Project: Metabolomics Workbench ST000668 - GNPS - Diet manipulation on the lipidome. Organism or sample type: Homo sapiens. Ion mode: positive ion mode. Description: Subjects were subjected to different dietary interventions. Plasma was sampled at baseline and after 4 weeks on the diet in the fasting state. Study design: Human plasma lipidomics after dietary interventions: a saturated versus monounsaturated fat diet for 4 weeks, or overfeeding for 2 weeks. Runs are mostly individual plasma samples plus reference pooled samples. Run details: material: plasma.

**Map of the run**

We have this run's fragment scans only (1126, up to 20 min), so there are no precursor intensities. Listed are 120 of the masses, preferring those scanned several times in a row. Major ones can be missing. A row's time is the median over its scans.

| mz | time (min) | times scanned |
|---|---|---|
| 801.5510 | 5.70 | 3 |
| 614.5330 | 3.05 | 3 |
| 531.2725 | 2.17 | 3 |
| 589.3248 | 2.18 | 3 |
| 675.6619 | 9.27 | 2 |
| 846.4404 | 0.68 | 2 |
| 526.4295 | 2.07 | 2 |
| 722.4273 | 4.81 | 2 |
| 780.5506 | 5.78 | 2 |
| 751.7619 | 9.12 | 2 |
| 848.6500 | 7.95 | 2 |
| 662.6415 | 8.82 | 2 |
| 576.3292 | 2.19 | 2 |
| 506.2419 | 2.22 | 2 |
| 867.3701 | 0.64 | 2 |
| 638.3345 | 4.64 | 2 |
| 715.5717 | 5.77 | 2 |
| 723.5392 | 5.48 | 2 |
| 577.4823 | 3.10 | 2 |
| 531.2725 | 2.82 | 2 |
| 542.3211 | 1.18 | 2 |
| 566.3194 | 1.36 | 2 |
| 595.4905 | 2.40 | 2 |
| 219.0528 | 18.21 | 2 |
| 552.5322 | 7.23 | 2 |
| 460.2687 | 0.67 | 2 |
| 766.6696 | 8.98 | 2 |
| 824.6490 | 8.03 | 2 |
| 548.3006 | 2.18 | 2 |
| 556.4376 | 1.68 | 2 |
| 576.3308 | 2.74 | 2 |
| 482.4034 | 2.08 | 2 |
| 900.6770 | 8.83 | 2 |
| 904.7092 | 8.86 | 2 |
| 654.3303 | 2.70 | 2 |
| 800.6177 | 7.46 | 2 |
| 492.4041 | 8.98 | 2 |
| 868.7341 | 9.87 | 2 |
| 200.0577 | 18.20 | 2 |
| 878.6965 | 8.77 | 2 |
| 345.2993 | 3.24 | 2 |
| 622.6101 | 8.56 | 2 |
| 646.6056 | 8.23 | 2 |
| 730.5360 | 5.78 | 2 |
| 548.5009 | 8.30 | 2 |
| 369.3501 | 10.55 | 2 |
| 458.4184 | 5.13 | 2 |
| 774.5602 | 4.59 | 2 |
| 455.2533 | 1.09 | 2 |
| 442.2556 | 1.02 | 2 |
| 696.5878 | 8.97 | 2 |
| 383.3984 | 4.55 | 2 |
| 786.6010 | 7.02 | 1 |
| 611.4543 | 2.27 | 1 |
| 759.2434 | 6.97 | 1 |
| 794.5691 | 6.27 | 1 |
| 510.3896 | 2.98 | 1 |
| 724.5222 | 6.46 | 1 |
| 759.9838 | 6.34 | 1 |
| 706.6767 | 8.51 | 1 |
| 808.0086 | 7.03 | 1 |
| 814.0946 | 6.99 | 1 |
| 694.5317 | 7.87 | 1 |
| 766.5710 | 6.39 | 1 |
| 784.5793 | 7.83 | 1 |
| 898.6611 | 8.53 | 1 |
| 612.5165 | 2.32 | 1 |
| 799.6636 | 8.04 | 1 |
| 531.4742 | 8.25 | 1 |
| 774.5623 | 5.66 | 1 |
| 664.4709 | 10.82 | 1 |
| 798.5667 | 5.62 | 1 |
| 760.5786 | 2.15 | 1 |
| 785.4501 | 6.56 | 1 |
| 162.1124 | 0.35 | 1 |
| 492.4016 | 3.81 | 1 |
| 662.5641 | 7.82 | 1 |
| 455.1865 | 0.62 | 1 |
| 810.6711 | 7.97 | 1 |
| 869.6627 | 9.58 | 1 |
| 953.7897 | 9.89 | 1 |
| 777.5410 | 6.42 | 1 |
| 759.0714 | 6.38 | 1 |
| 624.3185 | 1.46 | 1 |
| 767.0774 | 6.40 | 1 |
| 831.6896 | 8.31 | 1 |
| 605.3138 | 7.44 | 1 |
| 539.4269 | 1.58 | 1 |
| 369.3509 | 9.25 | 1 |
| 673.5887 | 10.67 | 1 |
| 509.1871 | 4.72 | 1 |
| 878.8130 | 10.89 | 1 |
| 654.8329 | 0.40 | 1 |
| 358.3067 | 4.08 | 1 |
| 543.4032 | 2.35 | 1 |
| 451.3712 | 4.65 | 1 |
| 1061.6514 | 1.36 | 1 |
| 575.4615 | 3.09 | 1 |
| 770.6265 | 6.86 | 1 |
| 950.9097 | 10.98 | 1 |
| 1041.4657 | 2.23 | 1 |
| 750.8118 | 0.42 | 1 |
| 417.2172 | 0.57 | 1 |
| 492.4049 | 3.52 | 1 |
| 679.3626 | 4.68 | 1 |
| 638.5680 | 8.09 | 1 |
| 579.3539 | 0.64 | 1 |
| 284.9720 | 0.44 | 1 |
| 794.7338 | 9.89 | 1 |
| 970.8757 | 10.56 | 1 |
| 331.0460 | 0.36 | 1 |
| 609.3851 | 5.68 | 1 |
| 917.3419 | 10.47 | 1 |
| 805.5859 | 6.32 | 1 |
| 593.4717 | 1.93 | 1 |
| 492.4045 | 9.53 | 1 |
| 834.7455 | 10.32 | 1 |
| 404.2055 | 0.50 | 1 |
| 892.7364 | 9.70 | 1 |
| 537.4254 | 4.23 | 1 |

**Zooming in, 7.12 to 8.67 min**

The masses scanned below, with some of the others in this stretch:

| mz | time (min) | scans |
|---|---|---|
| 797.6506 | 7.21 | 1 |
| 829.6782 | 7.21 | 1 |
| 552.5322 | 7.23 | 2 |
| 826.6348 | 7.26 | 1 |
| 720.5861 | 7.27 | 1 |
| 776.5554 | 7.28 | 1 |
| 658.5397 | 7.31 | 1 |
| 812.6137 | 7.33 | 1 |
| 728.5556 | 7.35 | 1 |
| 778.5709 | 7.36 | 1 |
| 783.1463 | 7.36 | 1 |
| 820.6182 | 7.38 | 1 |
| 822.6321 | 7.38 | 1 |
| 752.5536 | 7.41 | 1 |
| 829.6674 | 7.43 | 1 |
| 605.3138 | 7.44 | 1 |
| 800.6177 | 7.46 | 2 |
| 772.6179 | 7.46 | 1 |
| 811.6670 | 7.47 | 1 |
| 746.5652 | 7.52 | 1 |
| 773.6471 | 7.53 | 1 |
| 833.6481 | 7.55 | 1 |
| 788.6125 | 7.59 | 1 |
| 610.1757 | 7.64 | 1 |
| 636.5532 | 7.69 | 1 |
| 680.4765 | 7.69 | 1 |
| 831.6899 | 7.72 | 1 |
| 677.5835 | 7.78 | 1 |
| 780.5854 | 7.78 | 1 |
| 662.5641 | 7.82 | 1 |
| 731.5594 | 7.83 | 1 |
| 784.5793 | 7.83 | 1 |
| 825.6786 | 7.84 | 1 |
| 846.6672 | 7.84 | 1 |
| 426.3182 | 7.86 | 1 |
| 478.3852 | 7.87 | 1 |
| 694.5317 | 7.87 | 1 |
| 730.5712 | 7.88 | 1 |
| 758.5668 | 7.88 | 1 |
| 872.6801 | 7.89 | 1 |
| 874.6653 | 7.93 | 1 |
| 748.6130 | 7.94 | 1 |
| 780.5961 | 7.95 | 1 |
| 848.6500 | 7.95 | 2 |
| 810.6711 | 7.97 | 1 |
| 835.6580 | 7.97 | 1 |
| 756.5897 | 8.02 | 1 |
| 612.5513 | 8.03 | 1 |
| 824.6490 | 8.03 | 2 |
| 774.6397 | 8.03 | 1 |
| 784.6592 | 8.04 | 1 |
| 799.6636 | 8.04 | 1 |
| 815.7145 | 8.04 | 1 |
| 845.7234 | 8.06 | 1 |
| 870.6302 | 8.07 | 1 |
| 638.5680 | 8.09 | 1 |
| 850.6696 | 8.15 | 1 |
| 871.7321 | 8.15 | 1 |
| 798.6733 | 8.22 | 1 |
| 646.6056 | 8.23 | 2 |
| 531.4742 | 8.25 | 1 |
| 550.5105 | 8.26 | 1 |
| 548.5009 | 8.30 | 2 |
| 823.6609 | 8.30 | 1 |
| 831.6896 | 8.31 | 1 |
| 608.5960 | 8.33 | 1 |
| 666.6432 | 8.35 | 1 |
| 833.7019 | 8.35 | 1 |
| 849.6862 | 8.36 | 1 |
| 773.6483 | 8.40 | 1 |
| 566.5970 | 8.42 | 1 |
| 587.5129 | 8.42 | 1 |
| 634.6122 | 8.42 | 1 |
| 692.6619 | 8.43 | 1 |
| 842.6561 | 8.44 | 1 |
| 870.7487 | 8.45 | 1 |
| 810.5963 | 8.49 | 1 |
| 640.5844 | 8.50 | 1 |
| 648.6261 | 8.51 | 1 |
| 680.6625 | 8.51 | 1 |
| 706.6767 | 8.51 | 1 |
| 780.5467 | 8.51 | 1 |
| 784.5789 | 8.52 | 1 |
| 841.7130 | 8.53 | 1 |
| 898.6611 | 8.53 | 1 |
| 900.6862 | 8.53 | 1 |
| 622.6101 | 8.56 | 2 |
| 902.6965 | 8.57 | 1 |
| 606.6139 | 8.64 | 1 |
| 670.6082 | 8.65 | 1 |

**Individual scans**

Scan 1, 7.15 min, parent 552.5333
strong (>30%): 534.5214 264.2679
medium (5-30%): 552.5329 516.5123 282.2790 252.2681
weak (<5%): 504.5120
[M+H]+ of Cer 18:1;O2/17:0, C35H69NO3 (rule-based lipid annotation). Double-bond positions are not determined.
Peak formulas, by exact mass: 552.5329 C35H70NO3+ (precursor) | 534.5214 C35H68NO2+ | 516.5123 C35H66NO+ | 504.5120 C34H66NO+ | 282.2790 C18H36NO+ | 264.2679 C18H34N+ | 252.2681 C17H34N+

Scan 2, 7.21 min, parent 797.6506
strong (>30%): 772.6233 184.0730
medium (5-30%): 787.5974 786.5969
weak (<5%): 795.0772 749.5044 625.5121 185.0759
Ion formula C46H90N2O6P+; adduct and structure open. (p = 0.97). Class: Sphingolipids.
Peak formulas, by exact mass: 184.0730 C5H15NO4P+

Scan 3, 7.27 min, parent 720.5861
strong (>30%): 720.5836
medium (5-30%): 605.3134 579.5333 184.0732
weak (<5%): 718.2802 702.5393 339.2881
ether phosphatidylcholine; PC O-32:0; C40H82NO7P; [M+H]+.
Peak formulas, by exact mass: 720.5836 C40H83NO7P+ (precursor) | 579.5333 C37H71O4+ | 184.0732 C5H15NO4P+

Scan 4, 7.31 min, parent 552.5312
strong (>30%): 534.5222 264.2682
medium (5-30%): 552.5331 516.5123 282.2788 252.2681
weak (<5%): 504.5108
Level 3: Cer 18:1;O2/17:0 | C35H69NO3 | [M+H]+. Double-bond positions are not determined.
Peak formulas, by exact mass: 552.5331 C35H70NO3+ (precursor) | 534.5222 C35H68NO2+ | 516.5123 C35H66NO+ | 282.2788 C18H36NO+ | 264.2682 C18H34N+ | 252.2681 C17H34N+

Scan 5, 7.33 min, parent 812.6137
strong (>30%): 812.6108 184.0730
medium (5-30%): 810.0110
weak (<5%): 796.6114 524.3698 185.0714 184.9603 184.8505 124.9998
Lipid: PC 38:3 (C46H86NO8P, [M+H]+).
Peak formulas, by exact mass: 812.6108 C46H87NO8P+ (precursor) | 524.3698 C26H55NO7P+ | 184.0730 C5H15NO4P+ | 124.9998 C2H6O4P+

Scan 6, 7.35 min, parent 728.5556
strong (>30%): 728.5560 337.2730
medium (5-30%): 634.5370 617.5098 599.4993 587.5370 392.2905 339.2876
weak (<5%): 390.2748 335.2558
Ion C41H79NO7P+, likely [M+H]+ of C41H78NO7P; structure open. (p = 0.99). Class: Glycerophospholipids.
Peak formulas, by exact mass: 728.5560 C41H79NO7P+ (precursor) | 599.4993 C39H67O4+ | 587.5370 C39H71O3+ | 392.2905 C20H43NO4P+ | 390.2748 C20H41NO4P+ | 339.2876 C21H39O3+ | 337.2730 C21H37O3+ | 335.2558 C21H35O3+

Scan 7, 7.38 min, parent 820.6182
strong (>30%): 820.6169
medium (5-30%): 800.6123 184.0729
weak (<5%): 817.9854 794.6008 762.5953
[M+H]+ of PC O-40:6, C48H86NO7P (rule-based lipid annotation).
Peak formulas, by exact mass: 820.6169 C48H87NO7P+ (precursor) | 794.6008 C46H85NO7P+ | 762.5953 C46H83O6P+• | 184.0729 C5H15NO4P+

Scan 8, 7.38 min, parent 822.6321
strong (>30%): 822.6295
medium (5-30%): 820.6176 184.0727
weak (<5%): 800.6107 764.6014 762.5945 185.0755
[M+H]+ of PC O-40:5, C48H88NO7P (rule-based lipid annotation). Sum composition; the individual chains are not resolved.
Peak formulas, by exact mass: 822.6295 C48H89NO7P+ (precursor) | 184.0727 C5H15NO4P+

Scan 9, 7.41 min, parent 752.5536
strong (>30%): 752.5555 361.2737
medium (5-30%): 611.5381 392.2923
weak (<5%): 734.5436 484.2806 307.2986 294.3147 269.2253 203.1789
Ion formula C43H79NO7P+; adduct and structure open. (p = 0.99). Class: Glycerophospholipids.
Peak formulas, by exact mass: 752.5555 C43H79NO7P+ (precursor) | 734.5436 C43H77NO6P+ | 611.5381 C41H71O3+ | 484.2806 C25H43NO6P+ | 361.2737 C23H37O3+ | 307.2986 C21H39O+

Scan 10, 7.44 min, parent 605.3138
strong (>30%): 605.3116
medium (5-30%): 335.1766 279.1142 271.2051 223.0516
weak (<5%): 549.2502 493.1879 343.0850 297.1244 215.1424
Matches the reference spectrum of Bis (2,4-di-tert-butylphenyl) pentaerythritol diphosphite. Formula C33H50O6P2, ion [M+H]+, structure CC(C)(C)c1ccc(OP2OCC3(CO2)COP(Oc2ccc(C(C)(C)C)cc2C(C)(C)C)OC3)c(C(C)(C)C)c1.
Peak formulas, by exact mass: 605.3116 C33H51O6P2+ (precursor) | 335.1766 C19H28O3P+ | 279.1142 C15H20O3P+ | 271.2051 C19H27O+ | 223.0516 C11H12O3P+ | 215.1424 C15H19O+

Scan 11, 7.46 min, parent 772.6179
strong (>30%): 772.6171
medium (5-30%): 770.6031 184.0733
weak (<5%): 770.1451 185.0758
Probably PC O-36:2, C44H86NO7P, as [M+H]+. (p = 0.81).
Peak formulas, by exact mass: 772.6171 C44H87NO7P+ (precursor) | 184.0733 C5H15NO4P+

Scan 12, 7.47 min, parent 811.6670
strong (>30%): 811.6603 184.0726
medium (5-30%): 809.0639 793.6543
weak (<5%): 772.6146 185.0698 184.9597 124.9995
SM 42:3;O2, C47H91N2O6P, [M+H]+; sphingomyelin by its class-specific fragments. Only the total of carbons and double bonds is known.
Peak formulas, by exact mass: 811.6603 C47H92N2O6P+ (precursor) | 793.6543 C47H90N2O5P+ | 184.0726 C5H15NO4P+

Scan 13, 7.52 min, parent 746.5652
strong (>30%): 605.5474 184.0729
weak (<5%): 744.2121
Ion formula C41H81NO8P+; adduct and structure open. (p = 0.95). Class: Glycerophospholipids.
Peak formulas, by exact mass: 605.5474 C39H73O4+ | 184.0729 C5H15NO4P+

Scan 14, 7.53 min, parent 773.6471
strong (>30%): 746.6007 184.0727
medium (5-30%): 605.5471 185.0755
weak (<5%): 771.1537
[M+H]+ of SM 39:1;O2, C44H89N2O6P (rule-based lipid annotation). Only the total of carbons and double bonds is known.
Peak formulas, by exact mass: 184.0727 C5H15NO4P+

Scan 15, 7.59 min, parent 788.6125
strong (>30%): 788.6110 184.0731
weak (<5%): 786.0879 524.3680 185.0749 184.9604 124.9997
[M+H]+ of PC 36:1, C44H86NO8P (rule-based lipid annotation).
Peak formulas, by exact mass: 788.6110 C44H87NO8P+ (precursor) | 184.0731 C5H15NO4P+

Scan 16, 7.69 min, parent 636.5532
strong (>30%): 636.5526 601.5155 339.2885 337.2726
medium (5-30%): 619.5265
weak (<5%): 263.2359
The fragments point to diacylglycerol: DG 18:1_18:2, C39H70O5, [M+NH4]+.
Peak formulas, by exact mass: 636.5526 C39H74NO5+ (precursor) | 619.5265 C39H71O5+ | 601.5155 C39H69O4+ | 339.2885 C21H39O3+ | 337.2726 C21H37O3+

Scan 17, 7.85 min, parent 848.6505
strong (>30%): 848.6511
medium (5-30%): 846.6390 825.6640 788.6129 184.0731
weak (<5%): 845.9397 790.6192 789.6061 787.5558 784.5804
Level 3: PC O-42:6 | C50H90NO7P | [M+H]+.
Peak formulas, by exact mass: 848.6511 C50H91NO7P+ (precursor) | 784.5804 C48H81O6P+• | 184.0731 C5H15NO4P+

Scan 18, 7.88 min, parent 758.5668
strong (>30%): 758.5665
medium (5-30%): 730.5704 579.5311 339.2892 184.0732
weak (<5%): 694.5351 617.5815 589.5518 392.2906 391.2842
Level 3: PC 34:2 | C42H80NO8P | [M+H]+. Sum composition; the individual chains are not resolved.
Peak formulas, by exact mass: 758.5665 C42H81NO8P+ (precursor) | 730.5704 C41H81NO7P+ | 694.5351 C37H77NO8P+ | 589.5518 C39H73O3+ | 579.5311 C37H71O4+ | 392.2906 C20H43NO4P+ | 339.2892 C21H39O3+ | 184.0732 C5H15NO4P+

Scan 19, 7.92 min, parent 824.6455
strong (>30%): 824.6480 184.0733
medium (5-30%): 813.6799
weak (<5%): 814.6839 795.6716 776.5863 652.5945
Lipid: PC O-40:4 (C48H90NO7P, [M+H]+).
Peak formulas, by exact mass: 824.6480 C48H91NO7P+ (precursor) | 184.0733 C5H15NO4P+

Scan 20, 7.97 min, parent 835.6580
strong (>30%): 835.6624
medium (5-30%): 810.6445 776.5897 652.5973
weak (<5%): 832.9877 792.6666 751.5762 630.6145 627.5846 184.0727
[M+Na]+ of SM 42:2;O2, C47H93N2O6P. (p = 0.91).
Peak formulas, by exact mass: 835.6624 C47H93N2NaO6P+ (precursor) | 776.5897 C44H84NNaO6P+ | 751.5762 C41H81N2NaO6P+

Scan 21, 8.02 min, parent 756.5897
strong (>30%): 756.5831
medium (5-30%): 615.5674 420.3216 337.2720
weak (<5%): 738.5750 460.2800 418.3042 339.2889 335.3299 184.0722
Precursor ion composition C43H83NO7P+; no structure assigned.
Peak formulas, by exact mass: 756.5831 C43H83NO7P+ (precursor) | 615.5674 C41H75O3+ | 460.2800 C23H43NO6P+ | 420.3216 C22H47NO4P+ | 339.2889 C21H39O3+ | 337.2720 C21H37O3+ | 335.3299 C23H43O+ | 184.0722 C5H15NO4P+

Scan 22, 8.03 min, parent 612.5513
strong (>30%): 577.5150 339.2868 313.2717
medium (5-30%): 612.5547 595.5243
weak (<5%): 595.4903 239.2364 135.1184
Lipid: DG 16:0_18:1 (C37H70O5, [M+NH4]+). Chain lengths come from the fragments; sn-positions and double-bond positions are open.
Peak formulas, by exact mass: 612.5547 C37H74NO5+ (precursor) | 577.5150 C37H69O4+ | 339.2868 C21H39O3+ | 313.2717 C19H37O3+

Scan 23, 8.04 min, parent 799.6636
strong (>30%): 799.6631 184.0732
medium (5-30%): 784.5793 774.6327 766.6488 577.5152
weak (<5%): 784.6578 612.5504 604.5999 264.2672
sphingomyelin; SM 41:2;O2; C46H91N2O6P; [M+H]+.
Peak formulas, by exact mass: 799.6631 C46H92N2O6P+ (precursor) | 604.5999 C40H78NO2+ | 264.2672 C18H34N+ | 184.0732 C5H15NO4P+

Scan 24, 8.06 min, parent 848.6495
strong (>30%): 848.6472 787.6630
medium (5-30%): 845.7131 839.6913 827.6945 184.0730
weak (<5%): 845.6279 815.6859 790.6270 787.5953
[M+H]+ of PC O-42:6, C50H90NO7P (rule-based lipid annotation).
Peak formulas, by exact mass: 848.6472 C50H91NO7P+ (precursor) | 790.6270 C48H87O6P+• | 787.5953 C48H84O6P+ | 184.0730 C5H15NO4P+

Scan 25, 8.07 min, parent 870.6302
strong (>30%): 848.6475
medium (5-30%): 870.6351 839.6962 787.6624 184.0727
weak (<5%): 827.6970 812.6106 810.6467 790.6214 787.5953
Best ion formula, uncertain: C50H90NNaO7P+. Another ion of the same compound would help confirm this. Much of the strong signal is not assigned to this ion.

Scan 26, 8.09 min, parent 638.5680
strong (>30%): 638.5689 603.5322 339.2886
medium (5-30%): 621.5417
Ion C39H76NO5+, likely [M+NH4]+ of C39H72O5; structure open. (p = 1.00). Class: Glycerolipids.
Peak formulas, by exact mass: 638.5689 C39H76NO5+ (precursor) | 621.5417 C39H73O5+ | 603.5322 C39H71O4+ | 339.2886 C21H39O3+

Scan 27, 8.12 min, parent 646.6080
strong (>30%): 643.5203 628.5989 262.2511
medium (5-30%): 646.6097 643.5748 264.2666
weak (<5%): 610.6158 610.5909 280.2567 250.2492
Ion C42H80NO3+, likely [M+H]+ of C42H79NO3; structure open. (p = 0.96). Class: Sphingolipids.
Peak formulas, by exact mass: 646.6097 C42H80NO3+ (precursor) | 628.5989 C42H78NO2+ | 610.5909 C42H76NO+ | 264.2666 C18H34N+ | 262.2511 C18H32N+

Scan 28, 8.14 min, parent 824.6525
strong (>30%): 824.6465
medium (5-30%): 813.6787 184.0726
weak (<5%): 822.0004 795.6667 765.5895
ether phosphatidylcholine; PC O-40:4; C48H90NO7P; [M+H]+.
Peak formulas, by exact mass: 824.6465 C48H91NO7P+ (precursor) | 184.0726 C5H15NO4P+

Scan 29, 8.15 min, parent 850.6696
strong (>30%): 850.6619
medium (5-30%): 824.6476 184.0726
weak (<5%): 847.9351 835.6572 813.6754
Level 3: PC O-42:5 | C50H92NO7P | [M+H]+.
Peak formulas, by exact mass: 850.6619 C50H93NO7P+ (precursor) | 824.6476 C48H91NO7P+ | 184.0726 C5H15NO4P+

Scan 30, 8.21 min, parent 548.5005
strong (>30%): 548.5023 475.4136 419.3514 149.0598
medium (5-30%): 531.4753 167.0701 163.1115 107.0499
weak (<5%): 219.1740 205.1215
Ion formula C35H66NO3+; adduct and structure open. (p = 1.00). Class: Fatty Acyls.
Peak formulas, by exact mass: 548.5023 C35H66NO3+ (precursor) | 531.4753 C35H63O3+ | 475.4136 C31H55O3+ | 419.3514 C27H47O3+ | 167.0701 C9H11O3+ | 163.1115 C11H15O+ | 149.0598 C9H9O2+ | 107.0499 C7H7O+

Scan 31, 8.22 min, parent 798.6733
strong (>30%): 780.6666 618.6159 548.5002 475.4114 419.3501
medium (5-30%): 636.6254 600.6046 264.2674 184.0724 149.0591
Ion C47H92NO8+, likely [M+H]+ of C47H91NO8; structure open. (p = 0.93). Class: Sphingolipids.
Peak formulas, by exact mass: 780.6666 C47H90NO7+ | 636.6254 C41H82NO3+ | 618.6159 C41H80NO2+ | 600.6046 C41H78NO+ | 548.5002 C35H66NO3+ | 419.3501 C27H47O3+ | 264.2674 C18H34N+ | 149.0591 C9H9O2+

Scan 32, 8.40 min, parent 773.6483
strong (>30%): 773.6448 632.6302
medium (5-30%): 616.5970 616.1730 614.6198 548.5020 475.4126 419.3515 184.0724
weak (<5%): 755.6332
Precursor ion composition C44H90N2O6P+; no structure assigned.
Peak formulas, by exact mass: 773.6448 C44H90N2O6P+ (precursor) | 632.6302 C42H82NO2+ | 614.6198 C42H80NO+ | 548.5020 C35H66NO3+ | 419.3515 C27H47O3+ | 184.0724 C5H15NO4P+

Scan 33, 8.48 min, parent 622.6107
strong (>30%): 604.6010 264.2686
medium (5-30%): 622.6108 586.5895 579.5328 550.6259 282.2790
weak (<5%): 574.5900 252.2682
The fragments point to ceramide: Cer 18:1;O2/22:0, C40H79NO3, [M+H]+.
Peak formulas, by exact mass: 622.6108 C40H80NO3+ (precursor) | 604.6010 C40H78NO2+ | 586.5895 C40H76NO+ | 550.6259 C38H80N+ | 282.2790 C18H36NO+ | 264.2686 C18H34N+

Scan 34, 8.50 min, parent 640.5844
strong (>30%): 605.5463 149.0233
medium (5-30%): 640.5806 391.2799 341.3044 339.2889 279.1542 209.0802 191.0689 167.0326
diacylglycerol; DG 18:0_18:1; C39H74O5; [M+NH4]+.
Peak formulas, by exact mass: 640.5806 C39H78NO5+ (precursor) | 605.5463 C39H73O4+ | 341.3044 C21H41O3+ | 339.2889 C21H39O3+

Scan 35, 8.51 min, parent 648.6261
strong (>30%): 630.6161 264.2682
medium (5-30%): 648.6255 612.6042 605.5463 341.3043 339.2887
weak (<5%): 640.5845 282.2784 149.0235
Level 3: Cer 18:1;O2/24:1 | C42H81NO3 | [M+H]+.
Peak formulas, by exact mass: 648.6255 C42H82NO3+ (precursor) | 630.6161 C42H80NO2+ | 612.6042 C42H78NO+ | 341.3043 C21H41O3+ | 339.2887 C21H39O3+ | 282.2784 C18H36NO+ | 264.2682 C18H34N+

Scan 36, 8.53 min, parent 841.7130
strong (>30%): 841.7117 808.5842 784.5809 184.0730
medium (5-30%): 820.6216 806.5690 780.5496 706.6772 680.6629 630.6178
Lipid: SM 44:2;O2 (C49H97N2O6P, [M+H]+).
Peak formulas, by exact mass: 841.7117 C49H98N2O6P+ (precursor) | 630.6178 C42H80NO2+ | 184.0730 C5H15NO4P+

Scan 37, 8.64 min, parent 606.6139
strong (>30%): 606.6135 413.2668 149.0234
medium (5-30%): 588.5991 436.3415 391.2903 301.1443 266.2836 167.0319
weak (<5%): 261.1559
Best ion formula, uncertain: C40H80NO2+. A better scan would help confirm this. Much of the strong signal is not assigned to this ion.

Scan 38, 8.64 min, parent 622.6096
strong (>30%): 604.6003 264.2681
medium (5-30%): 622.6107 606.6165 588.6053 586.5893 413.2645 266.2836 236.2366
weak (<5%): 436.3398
ceramide; Cer 40:1;O2; C40H79NO3; [M+H]+.
Peak formulas, by exact mass: 622.6107 C40H80NO3+ (precursor) | 604.6003 C40H78NO2+ | 586.5893 C40H76NO+ | 266.2836 C18H36N+ | 264.2681 C18H34N+ | 236.2366 C16H30N+

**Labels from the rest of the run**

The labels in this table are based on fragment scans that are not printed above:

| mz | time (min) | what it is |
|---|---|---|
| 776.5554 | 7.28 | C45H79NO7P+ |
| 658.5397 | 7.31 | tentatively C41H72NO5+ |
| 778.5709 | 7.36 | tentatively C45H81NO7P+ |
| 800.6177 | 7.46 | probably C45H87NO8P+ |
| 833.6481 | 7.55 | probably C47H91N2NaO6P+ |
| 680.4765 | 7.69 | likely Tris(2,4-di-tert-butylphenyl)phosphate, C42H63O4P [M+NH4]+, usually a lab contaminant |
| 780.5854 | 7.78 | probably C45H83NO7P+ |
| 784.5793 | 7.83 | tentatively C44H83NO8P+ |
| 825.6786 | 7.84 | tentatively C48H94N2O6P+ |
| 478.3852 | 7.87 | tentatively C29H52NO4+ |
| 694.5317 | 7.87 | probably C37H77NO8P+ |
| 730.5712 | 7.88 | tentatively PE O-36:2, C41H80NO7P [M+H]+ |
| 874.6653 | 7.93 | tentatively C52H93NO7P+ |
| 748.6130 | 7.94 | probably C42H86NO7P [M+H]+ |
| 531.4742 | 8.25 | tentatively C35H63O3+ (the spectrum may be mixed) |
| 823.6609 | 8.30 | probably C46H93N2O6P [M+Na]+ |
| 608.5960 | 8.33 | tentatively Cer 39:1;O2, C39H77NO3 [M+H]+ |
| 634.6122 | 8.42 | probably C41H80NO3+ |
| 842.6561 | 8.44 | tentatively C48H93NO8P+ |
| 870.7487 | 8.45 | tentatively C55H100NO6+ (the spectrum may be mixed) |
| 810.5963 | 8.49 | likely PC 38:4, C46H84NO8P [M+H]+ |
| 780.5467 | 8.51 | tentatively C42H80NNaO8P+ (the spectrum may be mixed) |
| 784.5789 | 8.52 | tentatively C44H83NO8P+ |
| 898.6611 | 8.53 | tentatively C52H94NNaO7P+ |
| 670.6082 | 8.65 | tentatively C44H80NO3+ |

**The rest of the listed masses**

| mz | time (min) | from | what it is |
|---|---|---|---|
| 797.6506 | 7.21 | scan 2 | C46H90N2O6P+ |
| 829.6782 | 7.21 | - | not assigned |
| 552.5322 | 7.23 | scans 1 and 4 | Cer 18:1;O2/17:0, C35H69NO3 [M+H]+ |
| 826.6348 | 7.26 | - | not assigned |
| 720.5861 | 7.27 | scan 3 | PC O-32:0, C40H82NO7P [M+H]+ |
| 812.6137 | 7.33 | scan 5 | PC 38:3, C46H86NO8P [M+H]+ |
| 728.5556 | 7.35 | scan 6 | probably C41H78NO7P [M+H]+ |
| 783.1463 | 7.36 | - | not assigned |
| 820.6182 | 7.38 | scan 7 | PC O-40:6, C48H86NO7P [M+H]+ |
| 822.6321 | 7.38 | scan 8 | PC O-40:5, C48H88NO7P [M+H]+ |
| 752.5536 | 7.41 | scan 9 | C43H79NO7P+ |
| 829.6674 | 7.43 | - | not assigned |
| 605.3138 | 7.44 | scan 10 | putatively Bis (2,4-di-tert-butylphenyl) pentaerythritol diphosphite, C33H50O6P2 [M+H]+, usually a lab contaminant |
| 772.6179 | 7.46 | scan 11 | likely PC O-36:2, C44H86NO7P [M+H]+ |
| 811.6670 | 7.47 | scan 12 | SM 42:3;O2, C47H91N2O6P [M+H]+ |
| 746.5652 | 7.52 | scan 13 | C41H81NO8P+ |
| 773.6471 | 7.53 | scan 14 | SM 39:1;O2, C44H89N2O6P [M+H]+ |
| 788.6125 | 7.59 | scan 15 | PC 36:1, C44H86NO8P [M+H]+ |
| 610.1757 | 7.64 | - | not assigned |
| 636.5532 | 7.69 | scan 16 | DG 18:1_18:2, C39H70O5 [M+NH4]+ |
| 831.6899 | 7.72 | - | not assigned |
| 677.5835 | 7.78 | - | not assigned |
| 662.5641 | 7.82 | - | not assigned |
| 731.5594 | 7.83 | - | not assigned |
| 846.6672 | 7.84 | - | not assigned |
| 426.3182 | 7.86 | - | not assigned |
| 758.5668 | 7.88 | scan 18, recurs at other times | PC 34:2, C42H80NO8P [M+H]+ (perhaps background, or a peak's tail) |
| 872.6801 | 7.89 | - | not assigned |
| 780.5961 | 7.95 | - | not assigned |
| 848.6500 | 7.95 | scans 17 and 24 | PC O-42:6, C50H90NO7P [M+H]+ |
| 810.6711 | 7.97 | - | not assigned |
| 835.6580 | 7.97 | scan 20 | SM 42:2;O2, C47H93N2O6P [M+Na]+ |
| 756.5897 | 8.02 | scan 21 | C43H83NO7P+ |
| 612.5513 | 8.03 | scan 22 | DG 16:0_18:1, C37H70O5 [M+NH4]+ |
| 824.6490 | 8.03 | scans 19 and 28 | PC O-40:4, C48H90NO7P [M+H]+ |
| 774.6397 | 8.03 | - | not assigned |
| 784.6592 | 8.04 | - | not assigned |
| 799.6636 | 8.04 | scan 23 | SM 41:2;O2, C46H91N2O6P [M+H]+ |
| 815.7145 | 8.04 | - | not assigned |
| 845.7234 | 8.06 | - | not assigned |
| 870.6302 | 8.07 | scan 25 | tentatively C50H90NNaO7P+ (the spectrum may be mixed) |
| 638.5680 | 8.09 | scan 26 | probably C39H72O5 [M+NH4]+ |
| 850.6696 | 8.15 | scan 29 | PC O-42:5, C50H92NO7P [M+H]+ |
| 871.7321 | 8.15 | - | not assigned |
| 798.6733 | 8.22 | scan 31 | probably C47H91NO8 [M+H]+ |
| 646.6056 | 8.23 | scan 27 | probably C42H79NO3 [M+H]+ |
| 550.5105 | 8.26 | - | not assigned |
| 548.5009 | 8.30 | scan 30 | C35H66NO3+ |
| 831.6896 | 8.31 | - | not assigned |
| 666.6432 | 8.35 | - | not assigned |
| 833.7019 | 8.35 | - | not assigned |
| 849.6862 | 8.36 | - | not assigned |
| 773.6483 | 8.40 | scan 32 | C44H90N2O6P+ |
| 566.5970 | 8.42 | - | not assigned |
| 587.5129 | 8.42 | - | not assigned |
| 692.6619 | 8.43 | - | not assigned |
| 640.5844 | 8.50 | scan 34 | DG 18:0_18:1, C39H74O5 [M+NH4]+ |
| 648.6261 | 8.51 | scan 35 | Cer 18:1;O2/24:1, C42H81NO3 [M+H]+ |
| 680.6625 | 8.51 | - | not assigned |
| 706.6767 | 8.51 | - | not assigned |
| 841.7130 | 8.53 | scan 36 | SM 44:2;O2, C49H97N2O6P [M+H]+ |
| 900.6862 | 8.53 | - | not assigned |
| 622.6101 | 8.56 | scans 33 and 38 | Cer 18:1;O2/22:0, C40H79NO3 [M+H]+ |
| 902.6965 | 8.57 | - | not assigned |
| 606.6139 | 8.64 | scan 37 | tentatively C40H80NO2+ (the spectrum may be mixed) |